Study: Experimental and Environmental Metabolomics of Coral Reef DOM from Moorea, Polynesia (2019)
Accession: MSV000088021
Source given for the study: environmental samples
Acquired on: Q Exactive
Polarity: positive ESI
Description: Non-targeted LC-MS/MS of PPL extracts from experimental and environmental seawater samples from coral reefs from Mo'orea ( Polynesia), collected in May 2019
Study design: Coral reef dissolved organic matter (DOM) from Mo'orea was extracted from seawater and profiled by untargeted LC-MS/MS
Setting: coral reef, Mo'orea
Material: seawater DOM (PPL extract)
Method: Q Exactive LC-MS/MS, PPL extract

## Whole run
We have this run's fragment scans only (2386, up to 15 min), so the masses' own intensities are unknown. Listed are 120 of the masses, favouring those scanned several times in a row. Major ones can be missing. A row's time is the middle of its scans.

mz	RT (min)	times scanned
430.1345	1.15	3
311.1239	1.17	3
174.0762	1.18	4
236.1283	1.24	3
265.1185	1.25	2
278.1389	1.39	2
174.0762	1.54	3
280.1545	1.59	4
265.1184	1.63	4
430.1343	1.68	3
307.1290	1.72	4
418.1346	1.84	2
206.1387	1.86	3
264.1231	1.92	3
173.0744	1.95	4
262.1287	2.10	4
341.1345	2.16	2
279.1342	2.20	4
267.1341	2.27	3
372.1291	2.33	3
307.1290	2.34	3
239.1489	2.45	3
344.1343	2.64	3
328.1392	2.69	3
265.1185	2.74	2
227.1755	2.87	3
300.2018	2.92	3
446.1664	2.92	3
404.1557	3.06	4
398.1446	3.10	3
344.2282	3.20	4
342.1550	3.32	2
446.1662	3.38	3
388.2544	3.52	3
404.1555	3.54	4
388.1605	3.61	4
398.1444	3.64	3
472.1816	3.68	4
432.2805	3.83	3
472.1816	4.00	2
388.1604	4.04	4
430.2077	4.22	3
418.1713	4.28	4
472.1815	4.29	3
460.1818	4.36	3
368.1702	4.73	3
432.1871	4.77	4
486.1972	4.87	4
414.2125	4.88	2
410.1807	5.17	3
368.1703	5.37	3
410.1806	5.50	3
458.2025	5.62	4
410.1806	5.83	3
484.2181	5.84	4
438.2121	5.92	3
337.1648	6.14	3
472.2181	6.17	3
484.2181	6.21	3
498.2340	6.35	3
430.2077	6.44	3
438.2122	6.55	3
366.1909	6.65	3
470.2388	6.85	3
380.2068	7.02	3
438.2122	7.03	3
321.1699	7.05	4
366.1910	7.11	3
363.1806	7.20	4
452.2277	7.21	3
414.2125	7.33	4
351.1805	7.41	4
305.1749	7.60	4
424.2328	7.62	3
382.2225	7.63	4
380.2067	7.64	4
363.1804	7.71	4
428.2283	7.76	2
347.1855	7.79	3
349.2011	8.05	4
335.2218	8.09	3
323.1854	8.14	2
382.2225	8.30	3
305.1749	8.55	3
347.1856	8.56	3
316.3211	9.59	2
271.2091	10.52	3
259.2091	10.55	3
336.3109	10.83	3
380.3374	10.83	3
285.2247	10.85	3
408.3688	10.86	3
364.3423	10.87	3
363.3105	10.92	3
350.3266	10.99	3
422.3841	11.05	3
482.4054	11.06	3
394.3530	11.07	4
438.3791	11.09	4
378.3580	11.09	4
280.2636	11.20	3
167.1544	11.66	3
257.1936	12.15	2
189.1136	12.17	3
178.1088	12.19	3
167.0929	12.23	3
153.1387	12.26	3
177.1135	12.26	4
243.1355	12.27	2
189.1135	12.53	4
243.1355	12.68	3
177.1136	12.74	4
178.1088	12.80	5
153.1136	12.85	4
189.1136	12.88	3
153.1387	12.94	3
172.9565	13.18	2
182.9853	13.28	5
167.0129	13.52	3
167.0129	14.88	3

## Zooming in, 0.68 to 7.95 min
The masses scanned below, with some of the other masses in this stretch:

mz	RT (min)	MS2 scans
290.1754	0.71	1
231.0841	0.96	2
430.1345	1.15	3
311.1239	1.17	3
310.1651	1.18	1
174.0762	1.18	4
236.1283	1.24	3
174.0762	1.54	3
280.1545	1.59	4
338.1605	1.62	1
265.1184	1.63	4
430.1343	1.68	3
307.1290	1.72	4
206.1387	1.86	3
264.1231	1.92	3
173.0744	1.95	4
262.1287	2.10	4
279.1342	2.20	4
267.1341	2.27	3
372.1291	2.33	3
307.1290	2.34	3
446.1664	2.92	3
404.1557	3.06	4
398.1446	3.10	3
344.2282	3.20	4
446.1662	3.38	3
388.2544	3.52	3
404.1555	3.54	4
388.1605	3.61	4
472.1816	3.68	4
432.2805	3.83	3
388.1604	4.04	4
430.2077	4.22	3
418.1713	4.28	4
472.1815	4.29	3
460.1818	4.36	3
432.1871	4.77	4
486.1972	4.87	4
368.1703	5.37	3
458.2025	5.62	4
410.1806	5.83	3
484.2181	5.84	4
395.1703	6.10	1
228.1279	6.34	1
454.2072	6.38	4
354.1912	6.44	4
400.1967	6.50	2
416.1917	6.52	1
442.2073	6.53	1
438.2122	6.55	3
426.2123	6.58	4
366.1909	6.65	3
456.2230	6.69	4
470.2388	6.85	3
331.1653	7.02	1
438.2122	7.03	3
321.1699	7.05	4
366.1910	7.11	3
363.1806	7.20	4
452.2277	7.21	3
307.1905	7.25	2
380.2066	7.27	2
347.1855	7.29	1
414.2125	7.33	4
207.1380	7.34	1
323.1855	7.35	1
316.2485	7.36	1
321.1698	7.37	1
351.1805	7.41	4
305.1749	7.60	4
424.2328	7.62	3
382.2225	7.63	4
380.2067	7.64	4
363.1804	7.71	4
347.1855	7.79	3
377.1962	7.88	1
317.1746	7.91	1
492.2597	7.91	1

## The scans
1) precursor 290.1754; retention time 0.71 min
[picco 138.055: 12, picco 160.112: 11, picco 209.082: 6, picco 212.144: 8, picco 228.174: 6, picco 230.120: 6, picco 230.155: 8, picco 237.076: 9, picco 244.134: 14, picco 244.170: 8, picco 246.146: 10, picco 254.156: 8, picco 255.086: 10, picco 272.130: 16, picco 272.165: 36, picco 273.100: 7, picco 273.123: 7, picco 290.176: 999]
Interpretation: The ion is C17H24NO3+.
Assigned peaks: 138.055 C7H8NO2+; 160.112 C11H14N+; 212.144 C15H18N+ (loss of C2H6O3); 228.174 C16H22N+ (loss of CH2O3); 230.155 C15H20NO+ (loss of C2H4O2); 244.134 C15H18NO2+ (loss of C2H6O); 244.170 C16H22NO+ (loss of CH2O2); 272.165 C17H22NO2+ (loss of H2O); 290.176 C17H24NO3+ (precursor)

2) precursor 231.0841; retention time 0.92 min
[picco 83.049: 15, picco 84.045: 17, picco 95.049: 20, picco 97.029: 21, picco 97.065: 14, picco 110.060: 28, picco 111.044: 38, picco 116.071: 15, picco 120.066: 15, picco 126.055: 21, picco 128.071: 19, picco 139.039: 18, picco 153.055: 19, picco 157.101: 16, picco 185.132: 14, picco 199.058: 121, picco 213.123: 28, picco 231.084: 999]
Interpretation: Likely formula C8H16O6 ([M+Na]+, ion C8H16NaO6+).
Assigned peaks: 83.049 C5H7O+; 95.049 C6H7O+; 97.029 C5H5O2+; 97.065 C6H9O+; 111.044 C6H7O2+; 139.039 C7H7O3+; 153.055 C8H9O3+; 199.058 C7H12NaO5+ (loss of CH4O); 231.084 C8H16NaO6+ (precursor)

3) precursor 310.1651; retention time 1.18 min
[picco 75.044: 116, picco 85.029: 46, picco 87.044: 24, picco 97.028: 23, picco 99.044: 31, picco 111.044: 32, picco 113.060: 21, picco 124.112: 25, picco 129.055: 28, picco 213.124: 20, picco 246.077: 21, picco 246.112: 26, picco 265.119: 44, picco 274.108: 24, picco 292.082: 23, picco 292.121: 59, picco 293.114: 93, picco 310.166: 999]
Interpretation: The ion is C16H24NO5+. This ion alone may not settle the call.
Assigned peaks: 75.044 C3H7O2+; 85.029 C4H5O2+; 87.044 C4H7O2+; 97.028 C5H5O2+; 99.044 C5H7O2+; 111.044 C6H7O2+; 113.060 C6H9O2+; 124.112 C8H14N+; 129.055 C6H9O3+; 246.112 C14H16NO3+; 310.166 C16H24NO5+ (precursor)

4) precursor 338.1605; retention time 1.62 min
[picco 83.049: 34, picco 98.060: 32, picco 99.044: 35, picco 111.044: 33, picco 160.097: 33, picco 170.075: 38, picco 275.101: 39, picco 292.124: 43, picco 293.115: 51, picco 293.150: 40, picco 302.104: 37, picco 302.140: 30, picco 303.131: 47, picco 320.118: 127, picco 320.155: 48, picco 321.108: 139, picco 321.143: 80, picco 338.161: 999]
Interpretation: Mass differences fit 2 H2O to 302.140. By mass alone: 160.097 C7H14NO3+, 111.044 C6H7O2+, 99.044 C5H7O2+, 98.060 C5H8NO+, 83.049 C5H7O+.

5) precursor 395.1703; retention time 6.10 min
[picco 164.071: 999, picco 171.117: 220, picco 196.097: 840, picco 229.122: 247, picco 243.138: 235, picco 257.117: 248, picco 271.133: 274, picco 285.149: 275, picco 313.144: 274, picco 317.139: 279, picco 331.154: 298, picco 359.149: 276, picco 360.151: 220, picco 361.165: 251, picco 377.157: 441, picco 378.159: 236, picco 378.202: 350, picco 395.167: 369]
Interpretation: Likely formula C20H26O8 ([M+H]+, ion C20H27O8+).
Assigned peaks: 171.117 C13H15+; 229.122 C15H17O2+; 243.138 C16H19O2+; 257.117 C16H17O3+; 271.133 C17H19O3+; 285.149 C18H21O3+; 313.144 C19H21O4+; 317.139 C18H21O5+ (loss of C2H6O3); 331.154 C19H23O5+ (loss of CH2O2 + H2O); 359.149 C20H23O6+ (loss of 2 H2O); 395.167 C20H27O8+ (precursor)

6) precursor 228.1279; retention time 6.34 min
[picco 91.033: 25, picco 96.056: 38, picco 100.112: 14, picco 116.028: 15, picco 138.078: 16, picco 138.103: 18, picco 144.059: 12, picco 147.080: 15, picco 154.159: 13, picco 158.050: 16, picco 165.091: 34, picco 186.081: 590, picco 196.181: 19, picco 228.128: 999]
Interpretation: C9H17N5S, seen as [M+H]+. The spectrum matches Ametryn, CCNc1nc(NC(C)C)nc(SC)n1 (MSI level 2). (Triazines).
Assigned peaks: 91.033 C2H7N2S+; 96.056 C4H6N3+; 116.028 C3H6N3S+; 138.078 C5H8N5+ (loss of C4H10S); 138.103 C7H12N3+ (loss of C2H6N2S); 144.059 C5H10N3S+ (loss of C4H8N2); 186.081 C6H12N5S+ (loss of C3H6); 228.128 C9H18N5S+ (precursor)

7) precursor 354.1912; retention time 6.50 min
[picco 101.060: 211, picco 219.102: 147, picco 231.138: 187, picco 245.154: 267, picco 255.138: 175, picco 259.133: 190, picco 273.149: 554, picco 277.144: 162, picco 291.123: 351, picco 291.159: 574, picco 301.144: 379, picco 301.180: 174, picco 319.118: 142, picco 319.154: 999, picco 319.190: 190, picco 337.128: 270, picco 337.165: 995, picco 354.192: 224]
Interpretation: Likely formula C18H24O6 ([M+NH4]+, ion C18H28NO6+).
Assigned peaks: 101.060 C5H9O2+; 219.102 C13H15O3+; 231.138 C15H19O2+; 245.154 C16H21O2+; 255.138 C17H19O2+; 259.133 C16H19O3+; 273.149 C17H21O3+; 277.144 C16H21O4+ (loss of C2H7NO2); 291.123 C16H19O5+; 291.159 C17H23O4+ (loss of CH5NO2); 301.144 C18H21O4+ (loss of 2 H2O + NH3); 319.154 C18H23O5+ (loss of H2O + NH3); 337.165 C18H25O6+ (loss of NH3); 354.192 C18H28NO6+ (precursor)

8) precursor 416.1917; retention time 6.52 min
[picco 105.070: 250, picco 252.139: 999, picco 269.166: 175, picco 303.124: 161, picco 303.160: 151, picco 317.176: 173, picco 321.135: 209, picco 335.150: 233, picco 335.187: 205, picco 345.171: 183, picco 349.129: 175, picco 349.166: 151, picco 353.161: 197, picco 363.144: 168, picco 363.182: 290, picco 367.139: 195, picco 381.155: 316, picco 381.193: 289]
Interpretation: The ion is C19H30NO9+.
Assigned peaks: 105.070 C8H9+; 252.139 C17H18NO+; 303.124 C17H19O5+; 303.160 C18H23O4+; 335.150 C18H23O6+; 349.129 C18H21O7+; 363.144 C19H23O7+ (loss of 2 H2O + NH3); 367.139 C18H23O8+; 381.155 C19H25O8+ (loss of H2O + NH3)

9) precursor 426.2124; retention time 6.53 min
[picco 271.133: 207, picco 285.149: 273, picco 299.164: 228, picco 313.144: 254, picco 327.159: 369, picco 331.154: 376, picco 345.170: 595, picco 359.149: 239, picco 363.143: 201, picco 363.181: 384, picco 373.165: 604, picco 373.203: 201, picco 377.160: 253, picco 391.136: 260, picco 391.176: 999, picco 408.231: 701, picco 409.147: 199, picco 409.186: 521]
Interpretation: Likely formula C21H28O8 ([M+NH4]+, ion C21H32NO8+).
Assigned peaks: 285.149 C18H21O3+; 299.164 C19H23O3+; 313.144 C19H21O4+; 327.159 C20H23O4+; 331.154 C19H23O5+; 345.170 C20H25O5+; 359.149 C20H23O6+; 363.181 C20H27O6+ (loss of CH5NO2); 373.165 C21H25O6+ (loss of 2 H2O + NH3); 377.160 C20H25O7+; 391.176 C21H27O7+ (loss of H2O + NH3); 409.186 C21H29O8+ (loss of NH3)

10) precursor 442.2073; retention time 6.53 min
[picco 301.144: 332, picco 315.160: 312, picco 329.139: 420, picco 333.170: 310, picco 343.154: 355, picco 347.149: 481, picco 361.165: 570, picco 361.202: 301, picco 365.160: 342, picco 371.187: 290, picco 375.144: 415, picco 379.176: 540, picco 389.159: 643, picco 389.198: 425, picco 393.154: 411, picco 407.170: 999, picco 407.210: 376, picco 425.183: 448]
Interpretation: Likely formula C21H28O9 ([M+NH4]+, ion C21H32NO9+).
Assigned peaks: 301.144 C18H21O4+; 315.160 C19H23O4+; 329.139 C19H21O5+; 333.170 C19H25O5+; 343.154 C20H23O5+; 347.149 C19H23O6+; 361.165 C20H25O6+; 365.160 C19H25O7+ (loss of C2H7NO2); 375.144 C20H23O7+; 379.176 C20H27O7+ (loss of CH5NO2); 389.159 C21H25O7+ (loss of 2 H2O + NH3); 393.154 C20H25O8+; 407.170 C21H27O8+ (loss of H2O + NH3)

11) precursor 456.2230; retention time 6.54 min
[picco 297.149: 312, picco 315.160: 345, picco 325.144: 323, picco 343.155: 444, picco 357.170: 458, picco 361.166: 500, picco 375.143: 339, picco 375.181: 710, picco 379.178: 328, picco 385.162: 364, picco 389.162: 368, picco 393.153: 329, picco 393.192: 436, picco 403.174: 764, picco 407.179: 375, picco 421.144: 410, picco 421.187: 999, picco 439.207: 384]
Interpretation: Likely formula C22H30O9 ([M+NH4]+, ion C22H34NO9+).
Assigned peaks: 297.149 C19H21O3+; 315.160 C19H23O4+; 325.144 C20H21O4+; 343.155 C20H23O5+; 357.170 C21H25O5+; 361.166 C20H25O6+; 375.181 C21H27O6+; 393.192 C21H29O7+ (loss of CH5NO2); 421.187 C22H29O8+ (loss of H2O + NH3)

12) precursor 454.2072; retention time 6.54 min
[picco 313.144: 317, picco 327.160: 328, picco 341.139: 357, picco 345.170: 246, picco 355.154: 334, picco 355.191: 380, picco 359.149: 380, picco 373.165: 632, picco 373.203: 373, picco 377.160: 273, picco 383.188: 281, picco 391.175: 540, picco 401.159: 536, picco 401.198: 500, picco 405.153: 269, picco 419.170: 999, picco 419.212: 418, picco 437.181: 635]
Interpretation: Likely formula C22H28O9 ([M+NH4]+, ion C22H32NO9+).
Assigned peaks: 313.144 C19H21O4+; 327.160 C20H23O4+; 341.139 C20H21O5+; 345.170 C20H25O5+; 355.154 C21H23O5+; 359.149 C20H23O6+; 373.165 C21H25O6+; 377.160 C20H25O7+ (loss of C2H7NO2); 391.175 C21H27O7+ (loss of CH5NO2); 401.159 C22H25O7+ (loss of 2 H2O + NH3); 419.170 C22H27O8+ (loss of H2O + NH3); 437.181 C22H29O9+ (loss of NH3)

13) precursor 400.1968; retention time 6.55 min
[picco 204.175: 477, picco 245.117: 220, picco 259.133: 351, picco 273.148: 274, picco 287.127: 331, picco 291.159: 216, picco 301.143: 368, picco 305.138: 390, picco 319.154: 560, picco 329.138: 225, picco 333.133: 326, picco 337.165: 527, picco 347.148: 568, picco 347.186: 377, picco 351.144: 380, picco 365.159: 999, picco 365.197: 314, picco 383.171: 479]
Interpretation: The ion is C19H30NO8+.
Assigned peaks: 204.175 C14H22N+; 259.133 C16H19O3+; 273.148 C17H21O3+; 287.127 C17H19O4+; 291.159 C17H23O4+; 301.143 C18H21O4+; 305.138 C17H21O5+; 319.154 C18H23O5+; 329.138 C19H21O5+; 333.133 C18H21O6+; 337.165 C18H25O6+ (loss of CH5NO2); 351.144 C18H23O7+; 365.159 C19H25O7+ (loss of H2O + NH3); 383.171 C19H27O8+ (loss of NH3)

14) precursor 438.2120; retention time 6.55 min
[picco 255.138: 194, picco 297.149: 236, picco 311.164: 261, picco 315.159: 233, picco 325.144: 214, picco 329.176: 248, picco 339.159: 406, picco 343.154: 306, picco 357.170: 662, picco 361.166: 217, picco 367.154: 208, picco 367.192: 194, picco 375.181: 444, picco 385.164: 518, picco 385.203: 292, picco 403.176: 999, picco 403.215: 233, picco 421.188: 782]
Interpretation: Likely formula C22H28O8 ([M+NH4]+, ion C22H32NO8+).
Assigned peaks: 255.138 C17H19O2+; 297.149 C19H21O3+; 311.164 C20H23O3+; 315.159 C19H23O4+; 325.144 C20H21O4+; 329.176 C20H25O4+; 339.159 C21H23O4+; 343.154 C20H23O5+; 357.170 C21H25O5+; 361.166 C20H25O6+ (loss of C2H7NO2); 367.154 C22H23O5+; 375.181 C21H27O6+ (loss of CH5NO2); 385.164 C22H25O6+ (loss of 2 H2O + NH3); 403.176 C22H27O7+ (loss of H2O + NH3)

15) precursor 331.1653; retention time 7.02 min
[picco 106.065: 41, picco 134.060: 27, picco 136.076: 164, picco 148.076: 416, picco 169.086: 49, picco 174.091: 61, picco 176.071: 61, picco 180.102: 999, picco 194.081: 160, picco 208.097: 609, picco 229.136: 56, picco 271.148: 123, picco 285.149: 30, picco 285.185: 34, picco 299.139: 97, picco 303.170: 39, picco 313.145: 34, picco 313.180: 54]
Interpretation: The ion is C18H23N2O4+.
Assigned peaks: 106.065 C7H8N+; 136.076 C8H10NO+; 148.076 C9H10NO+; 169.086 C9H13O3+; 174.091 C11H12NO+; 176.071 C10H10NO2+; 180.102 C10H14NO2+; 194.081 C10H12NO3+; 208.097 C11H14NO3+; 299.139 C17H19N2O3+ (loss of CH4O)

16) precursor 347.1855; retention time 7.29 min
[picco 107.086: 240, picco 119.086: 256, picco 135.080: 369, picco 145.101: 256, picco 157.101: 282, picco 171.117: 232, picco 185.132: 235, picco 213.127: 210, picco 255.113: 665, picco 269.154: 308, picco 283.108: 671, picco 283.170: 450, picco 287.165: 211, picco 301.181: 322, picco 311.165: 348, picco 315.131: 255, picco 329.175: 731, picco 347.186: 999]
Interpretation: The ion is C20H27O5+.
Assigned peaks: 107.086 C8H11+; 119.086 C9H11+; 135.080 C9H11O+; 145.101 C11H13+; 157.101 C12H13+; 171.117 C13H15+; 185.132 C14H17+; 213.127 C15H17O+; 269.154 C18H21O2+ (loss of C2H6O3); 283.170 C19H23O2+ (loss of CH2O2 + H2O); 287.165 C18H23O3+ (loss of C2H4O2); 301.181 C19H25O3+ (loss of CH2O2); 311.165 C20H23O3+ (loss of 2 H2O); 329.175 C20H25O4+ (loss of H2O); 347.186 C20H27O5+ (precursor)

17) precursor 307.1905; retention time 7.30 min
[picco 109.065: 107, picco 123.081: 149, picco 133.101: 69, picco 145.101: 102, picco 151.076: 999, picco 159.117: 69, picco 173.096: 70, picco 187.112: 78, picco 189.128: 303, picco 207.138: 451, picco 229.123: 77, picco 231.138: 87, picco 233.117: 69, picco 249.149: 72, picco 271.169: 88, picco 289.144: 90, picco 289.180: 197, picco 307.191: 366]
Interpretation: The ion is C18H27O4+.
Assigned peaks: 109.065 C7H9O+; 123.081 C8H11O+; 133.101 C10H13+; 145.101 C11H13+; 151.076 C9H11O2+; 159.117 C12H15+; 173.096 C12H13O+; 187.112 C13H15O+; 189.128 C13H17O+; 207.138 C13H19O2+; 229.123 C15H17O2+; 231.138 C15H19O2+ (loss of C3H8O2); 233.117 C14H17O3+ (loss of C4H10O); 249.149 C15H21O3+ (loss of C3H6O); 271.169 C18H23O2+ (loss of 2 H2O); 289.180 C18H25O3+ (loss of H2O); 307.191 C18H27O4+ (precursor)

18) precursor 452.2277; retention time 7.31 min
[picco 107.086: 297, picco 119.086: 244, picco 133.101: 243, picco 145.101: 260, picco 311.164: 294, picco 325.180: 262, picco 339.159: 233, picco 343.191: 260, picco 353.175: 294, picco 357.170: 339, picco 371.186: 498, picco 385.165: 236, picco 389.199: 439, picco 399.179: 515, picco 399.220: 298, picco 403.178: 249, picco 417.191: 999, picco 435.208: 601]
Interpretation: Likely formula C23H30O8 ([M+NH4]+, ion C23H34NO8+).
Assigned peaks: 107.086 C8H11+; 119.086 C9H11+; 133.101 C10H13+; 145.101 C11H13+; 311.164 C20H23O3+; 325.180 C21H25O3+; 339.159 C21H23O4+; 343.191 C21H27O4+; 353.175 C22H25O4+; 357.170 C21H25O5+; 371.186 C22H27O5+; 385.165 C22H25O6+; 417.191 C23H29O7+ (loss of H2O + NH3)

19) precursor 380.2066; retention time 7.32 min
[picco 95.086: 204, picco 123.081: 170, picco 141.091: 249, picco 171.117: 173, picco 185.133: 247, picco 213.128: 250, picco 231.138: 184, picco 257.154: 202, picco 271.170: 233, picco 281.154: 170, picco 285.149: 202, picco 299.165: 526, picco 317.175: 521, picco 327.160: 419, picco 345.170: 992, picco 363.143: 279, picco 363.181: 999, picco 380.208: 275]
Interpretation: Likely formula C20H26O6 ([M+NH4]+, ion C20H30NO6+).
Assigned peaks: 95.086 C7H11+; 123.081 C8H11O+; 141.091 C8H13O2+; 171.117 C13H15+; 185.133 C14H17+; 213.128 C15H17O+; 231.138 C15H19O2+; 257.154 C17H21O2+; 271.170 C18H23O2+; 281.154 C19H21O2+; 285.149 C18H21O3+; 299.165 C19H23O3+; 317.175 C19H25O4+ (loss of CH5NO2); 327.160 C20H23O4+ (loss of 2 H2O + NH3); 345.170 C20H25O5+ (loss of H2O + NH3); 363.181 C20H27O6+ (loss of NH3); 380.208 C20H30NO6+ (precursor)

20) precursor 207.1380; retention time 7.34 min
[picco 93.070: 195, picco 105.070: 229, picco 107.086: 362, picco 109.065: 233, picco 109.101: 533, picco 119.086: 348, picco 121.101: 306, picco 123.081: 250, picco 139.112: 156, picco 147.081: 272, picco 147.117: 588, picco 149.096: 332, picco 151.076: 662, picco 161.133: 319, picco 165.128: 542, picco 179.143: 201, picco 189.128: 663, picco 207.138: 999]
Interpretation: The ion is C13H19O2+.
Assigned peaks: 93.070 C7H9+; 105.070 C8H9+; 107.086 C8H11+; 109.065 C7H9O+ (loss of C6H10O); 109.101 C8H13+ (loss of C5H6O2); 119.086 C9H11+ (loss of C4H8O2); 121.101 C9H13+ (loss of C4H6O2); 123.081 C8H11O+ (loss of C5H8O); 139.112 C9H15O+ (loss of C4H4O); 147.081 C10H11O+ (loss of C3H8O); 147.117 C11H15+ (loss of C2H4O2); 149.096 C10H13O+ (loss of C3H6O); 151.076 C9H11O2+ (loss of C4H8); 161.133 C12H17+ (loss of CH2O2); 165.128 C11H17O+ (loss of C2H2O); 179.143 C12H19O+ (loss of CO); 189.128 C13H17O+ (loss of H2O); 207.138 C13H19O2+ (precursor)

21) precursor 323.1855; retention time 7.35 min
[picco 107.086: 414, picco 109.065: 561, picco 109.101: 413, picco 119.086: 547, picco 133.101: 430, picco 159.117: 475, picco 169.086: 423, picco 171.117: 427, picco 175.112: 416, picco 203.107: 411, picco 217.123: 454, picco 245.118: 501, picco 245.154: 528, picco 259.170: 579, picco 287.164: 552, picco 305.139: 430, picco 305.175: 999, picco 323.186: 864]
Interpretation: Likely formula C18H26O5 ([M+H]+, ion C18H27O5+).
Assigned peaks: 107.086 C8H11+; 109.065 C7H9O+; 109.101 C8H13+; 119.086 C9H11+; 133.101 C10H13+; 159.117 C12H15+; 169.086 C9H13O3+; 171.117 C13H15+; 175.112 C12H15O+; 203.107 C13H15O2+; 217.123 C14H17O2+; 245.118 C15H17O3+; 245.154 C16H21O2+ (loss of C2H6O3); 259.170 C17H23O2+ (loss of CH2O2 + H2O); 287.164 C18H23O3+ (loss of 2 H2O); 305.175 C18H25O4+ (loss of H2O); 323.186 C18H27O5+ (precursor)
Candidates for C18H26O5 [M+H]+, with the chance of each: C=CCCC1C(=O)OC2OC3(C)CCC4C(C)CCC1C24OO3: 0.19; C=CCC1(C)C(=O)OC2OC3(C)CCC4C(C)CCC1C24OO3: 0.05; CC1=C2CC3(C)C(C)CCC4OC(=O)CC1OC2(CO)CC43O: 0.03; none of these: 0.73

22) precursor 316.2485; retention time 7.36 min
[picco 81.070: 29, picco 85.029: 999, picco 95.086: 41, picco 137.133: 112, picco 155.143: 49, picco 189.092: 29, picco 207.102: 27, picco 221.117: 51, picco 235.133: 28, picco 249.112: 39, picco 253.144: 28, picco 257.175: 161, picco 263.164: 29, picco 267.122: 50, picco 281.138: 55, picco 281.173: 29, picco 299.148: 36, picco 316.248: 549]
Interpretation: Level 3: CAR 10:0 | C17H33NO4 | [M+H]+.
Assigned peaks: 85.029 C4H5O2+; 95.086 C7H11+; 137.133 C10H17+; 155.143 C10H19O+; 257.175 C14H25O4+ (loss of C3H9N); 316.248 C17H34NO4+ (precursor)

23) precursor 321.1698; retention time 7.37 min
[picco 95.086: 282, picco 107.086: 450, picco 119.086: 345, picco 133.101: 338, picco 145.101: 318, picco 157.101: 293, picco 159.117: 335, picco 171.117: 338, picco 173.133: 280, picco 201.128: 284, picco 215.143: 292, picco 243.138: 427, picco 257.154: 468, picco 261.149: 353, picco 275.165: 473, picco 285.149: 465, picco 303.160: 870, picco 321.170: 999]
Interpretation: The ion is C18H25O5+.
Assigned peaks: 95.086 C7H11+; 107.086 C8H11+; 119.086 C9H11+; 133.101 C10H13+; 145.101 C11H13+; 157.101 C12H13+; 159.117 C12H15+; 171.117 C13H15+; 173.133 C13H17+; 201.128 C14H17O+; 215.143 C15H19O+; 243.138 C16H19O2+ (loss of C2H6O3); 257.154 C17H21O2+ (loss of CH2O2 + H2O); 261.149 C16H21O3+ (loss of C2H4O2); 275.165 C17H23O3+ (loss of CH2O2); 285.149 C18H21O3+ (loss of 2 H2O); 303.160 C18H23O4+ (loss of H2O); 321.170 C18H25O5+ (precursor)

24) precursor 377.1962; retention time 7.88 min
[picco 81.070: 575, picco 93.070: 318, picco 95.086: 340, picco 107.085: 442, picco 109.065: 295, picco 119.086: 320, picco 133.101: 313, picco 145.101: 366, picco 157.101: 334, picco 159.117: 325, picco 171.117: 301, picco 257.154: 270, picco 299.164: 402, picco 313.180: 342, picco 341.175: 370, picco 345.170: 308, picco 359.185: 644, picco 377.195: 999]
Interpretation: The ion is C21H29O6+. Class: Prenol lipids. May be an in-source fragment.
Assigned peaks: 81.070 C6H9+; 93.070 C7H9+; 95.086 C7H11+; 107.085 C8H11+; 109.065 C7H9O+; 119.086 C9H11+; 133.101 C10H13+; 145.101 C11H13+; 157.101 C12H13+; 159.117 C12H15+; 171.117 C13H15+; 257.154 C17H21O2+; 299.164 C19H23O3+ (loss of C2H6O3); 313.180 C20H25O3+ (loss of CH2O2 + H2O); 341.175 C21H25O4+ (loss of 2 H2O); 345.170 C20H25O5+ (loss of CH4O); 359.185 C21H27O5+ (loss of H2O); 377.195 C21H29O6+ (precursor)

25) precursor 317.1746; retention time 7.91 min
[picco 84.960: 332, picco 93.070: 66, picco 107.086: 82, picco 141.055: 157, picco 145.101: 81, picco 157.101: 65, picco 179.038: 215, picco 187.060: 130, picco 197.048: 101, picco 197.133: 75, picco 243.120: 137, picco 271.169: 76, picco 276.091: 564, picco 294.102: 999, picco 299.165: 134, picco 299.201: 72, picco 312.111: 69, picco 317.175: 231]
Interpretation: The ion is C19H25O4+. May be an in-source fragment. Some main peaks are unassigned, so the spectrum may be mixed.

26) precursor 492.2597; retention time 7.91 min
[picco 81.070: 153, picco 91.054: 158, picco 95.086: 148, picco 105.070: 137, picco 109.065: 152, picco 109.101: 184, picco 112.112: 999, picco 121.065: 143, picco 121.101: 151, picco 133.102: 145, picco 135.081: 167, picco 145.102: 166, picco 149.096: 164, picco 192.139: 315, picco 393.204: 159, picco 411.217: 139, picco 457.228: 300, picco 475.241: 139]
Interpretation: Ion formula probably C26H38NO8+.
Assigned peaks: 81.070 C6H9+; 91.054 C7H7+; 95.086 C7H11+; 105.070 C8H9+; 109.065 C7H9O+; 109.101 C8H13+; 121.065 C8H9O+; 121.101 C9H13+; 133.102 C10H13+; 135.081 C9H11O+; 145.102 C11H13+; 149.096 C10H13O+; 192.139 C12H18NO+; 411.217 C25H31O5+

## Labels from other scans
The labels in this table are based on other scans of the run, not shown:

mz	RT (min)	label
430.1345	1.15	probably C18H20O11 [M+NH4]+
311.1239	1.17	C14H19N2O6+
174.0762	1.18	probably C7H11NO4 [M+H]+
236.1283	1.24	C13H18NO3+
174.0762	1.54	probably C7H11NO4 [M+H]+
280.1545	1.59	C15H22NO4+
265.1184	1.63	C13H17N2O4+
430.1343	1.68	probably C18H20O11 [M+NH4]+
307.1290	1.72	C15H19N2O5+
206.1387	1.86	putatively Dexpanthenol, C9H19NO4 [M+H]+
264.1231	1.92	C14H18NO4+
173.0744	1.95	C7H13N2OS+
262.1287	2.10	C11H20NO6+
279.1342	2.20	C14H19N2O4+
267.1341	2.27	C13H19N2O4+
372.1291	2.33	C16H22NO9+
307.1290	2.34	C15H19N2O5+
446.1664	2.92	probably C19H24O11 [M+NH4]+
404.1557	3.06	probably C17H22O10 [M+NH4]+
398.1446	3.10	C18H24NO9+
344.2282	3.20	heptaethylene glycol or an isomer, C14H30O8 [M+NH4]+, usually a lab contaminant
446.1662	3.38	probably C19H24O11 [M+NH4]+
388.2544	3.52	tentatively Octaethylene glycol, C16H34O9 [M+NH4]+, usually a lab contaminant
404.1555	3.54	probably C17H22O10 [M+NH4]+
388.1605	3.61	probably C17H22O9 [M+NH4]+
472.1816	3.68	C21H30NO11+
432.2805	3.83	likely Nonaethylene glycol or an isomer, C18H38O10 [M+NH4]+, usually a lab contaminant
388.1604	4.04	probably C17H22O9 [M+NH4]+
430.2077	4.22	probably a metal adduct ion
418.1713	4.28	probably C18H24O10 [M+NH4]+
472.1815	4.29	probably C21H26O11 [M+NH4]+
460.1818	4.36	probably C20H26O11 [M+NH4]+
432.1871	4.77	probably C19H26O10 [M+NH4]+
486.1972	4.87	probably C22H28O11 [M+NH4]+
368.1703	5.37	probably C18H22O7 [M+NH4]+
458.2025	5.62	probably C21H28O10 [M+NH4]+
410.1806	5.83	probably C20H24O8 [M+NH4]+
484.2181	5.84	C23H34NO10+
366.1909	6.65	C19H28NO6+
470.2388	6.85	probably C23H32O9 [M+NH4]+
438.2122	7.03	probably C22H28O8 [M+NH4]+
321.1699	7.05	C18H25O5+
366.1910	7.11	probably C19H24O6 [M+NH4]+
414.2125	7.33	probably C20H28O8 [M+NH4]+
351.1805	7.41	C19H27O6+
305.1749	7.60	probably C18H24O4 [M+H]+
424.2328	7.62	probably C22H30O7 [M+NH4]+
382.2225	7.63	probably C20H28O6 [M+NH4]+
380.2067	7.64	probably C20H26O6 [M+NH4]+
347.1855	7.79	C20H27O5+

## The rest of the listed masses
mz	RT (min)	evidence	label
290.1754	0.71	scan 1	C17H24NO3+
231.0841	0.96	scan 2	probably C8H16O6 [M+Na]+
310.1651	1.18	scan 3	probably C16H24NO5+
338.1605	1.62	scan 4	unknown
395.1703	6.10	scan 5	probably C20H26O8 [M+H]+
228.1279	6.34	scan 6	putatively Ametryn, C9H17N5S [M+H]+
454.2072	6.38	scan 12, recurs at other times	probably C22H28O9 [M+NH4]+ (perhaps background, or a peak's tail)
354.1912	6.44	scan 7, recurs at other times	probably C18H24O6 [M+NH4]+ (perhaps background, or a peak's tail)
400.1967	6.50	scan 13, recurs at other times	C19H30NO8+ (perhaps background, or a peak's tail)
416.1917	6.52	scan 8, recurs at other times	C19H30NO9+ (perhaps background, or a peak's tail)
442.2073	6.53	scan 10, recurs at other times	probably C21H28O9 [M+NH4]+ (perhaps background, or a peak's tail)
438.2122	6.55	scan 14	probably C22H28O8 [M+NH4]+
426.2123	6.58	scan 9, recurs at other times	probably C21H28O8 [M+NH4]+ (perhaps background, or a peak's tail)
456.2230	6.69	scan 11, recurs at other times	probably C22H30O9 [M+NH4]+ (perhaps background, or a peak's tail)
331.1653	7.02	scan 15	C18H23N2O4+
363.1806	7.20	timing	probably [M+H]+ of the molecule that gives 380.2066 (C20H26O6)
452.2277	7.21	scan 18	probably C23H30O8 [M+NH4]+
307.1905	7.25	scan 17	C18H27O4+
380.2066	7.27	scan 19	probably C20H26O6 [M+NH4]+
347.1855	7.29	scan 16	C20H27O5+
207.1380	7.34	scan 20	C13H19O2+
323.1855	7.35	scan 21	probably C18H26O5 [M+H]+
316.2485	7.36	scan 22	CAR 10:0, C17H33NO4 [M+H]+
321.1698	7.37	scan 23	C18H25O5+
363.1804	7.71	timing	probably [M+H]+ of the molecule that gives 380.2067 (C20H26O6)
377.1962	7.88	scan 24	C21H29O6+
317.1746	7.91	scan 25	probably C19H25O4+ (the spectrum may be mixed)
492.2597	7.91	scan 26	tentatively C26H38NO8+

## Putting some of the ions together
- At 7.27 min, 2 masses probably come from one molecule, C20H26O6: 380.2066 [M+NH4]+ and 363.1806 [M+H]+.
- At 7.64 min, 2 masses probably come from one molecule, C20H26O6: 380.2067 [M+NH4]+ and 363.1804 [M+H]+.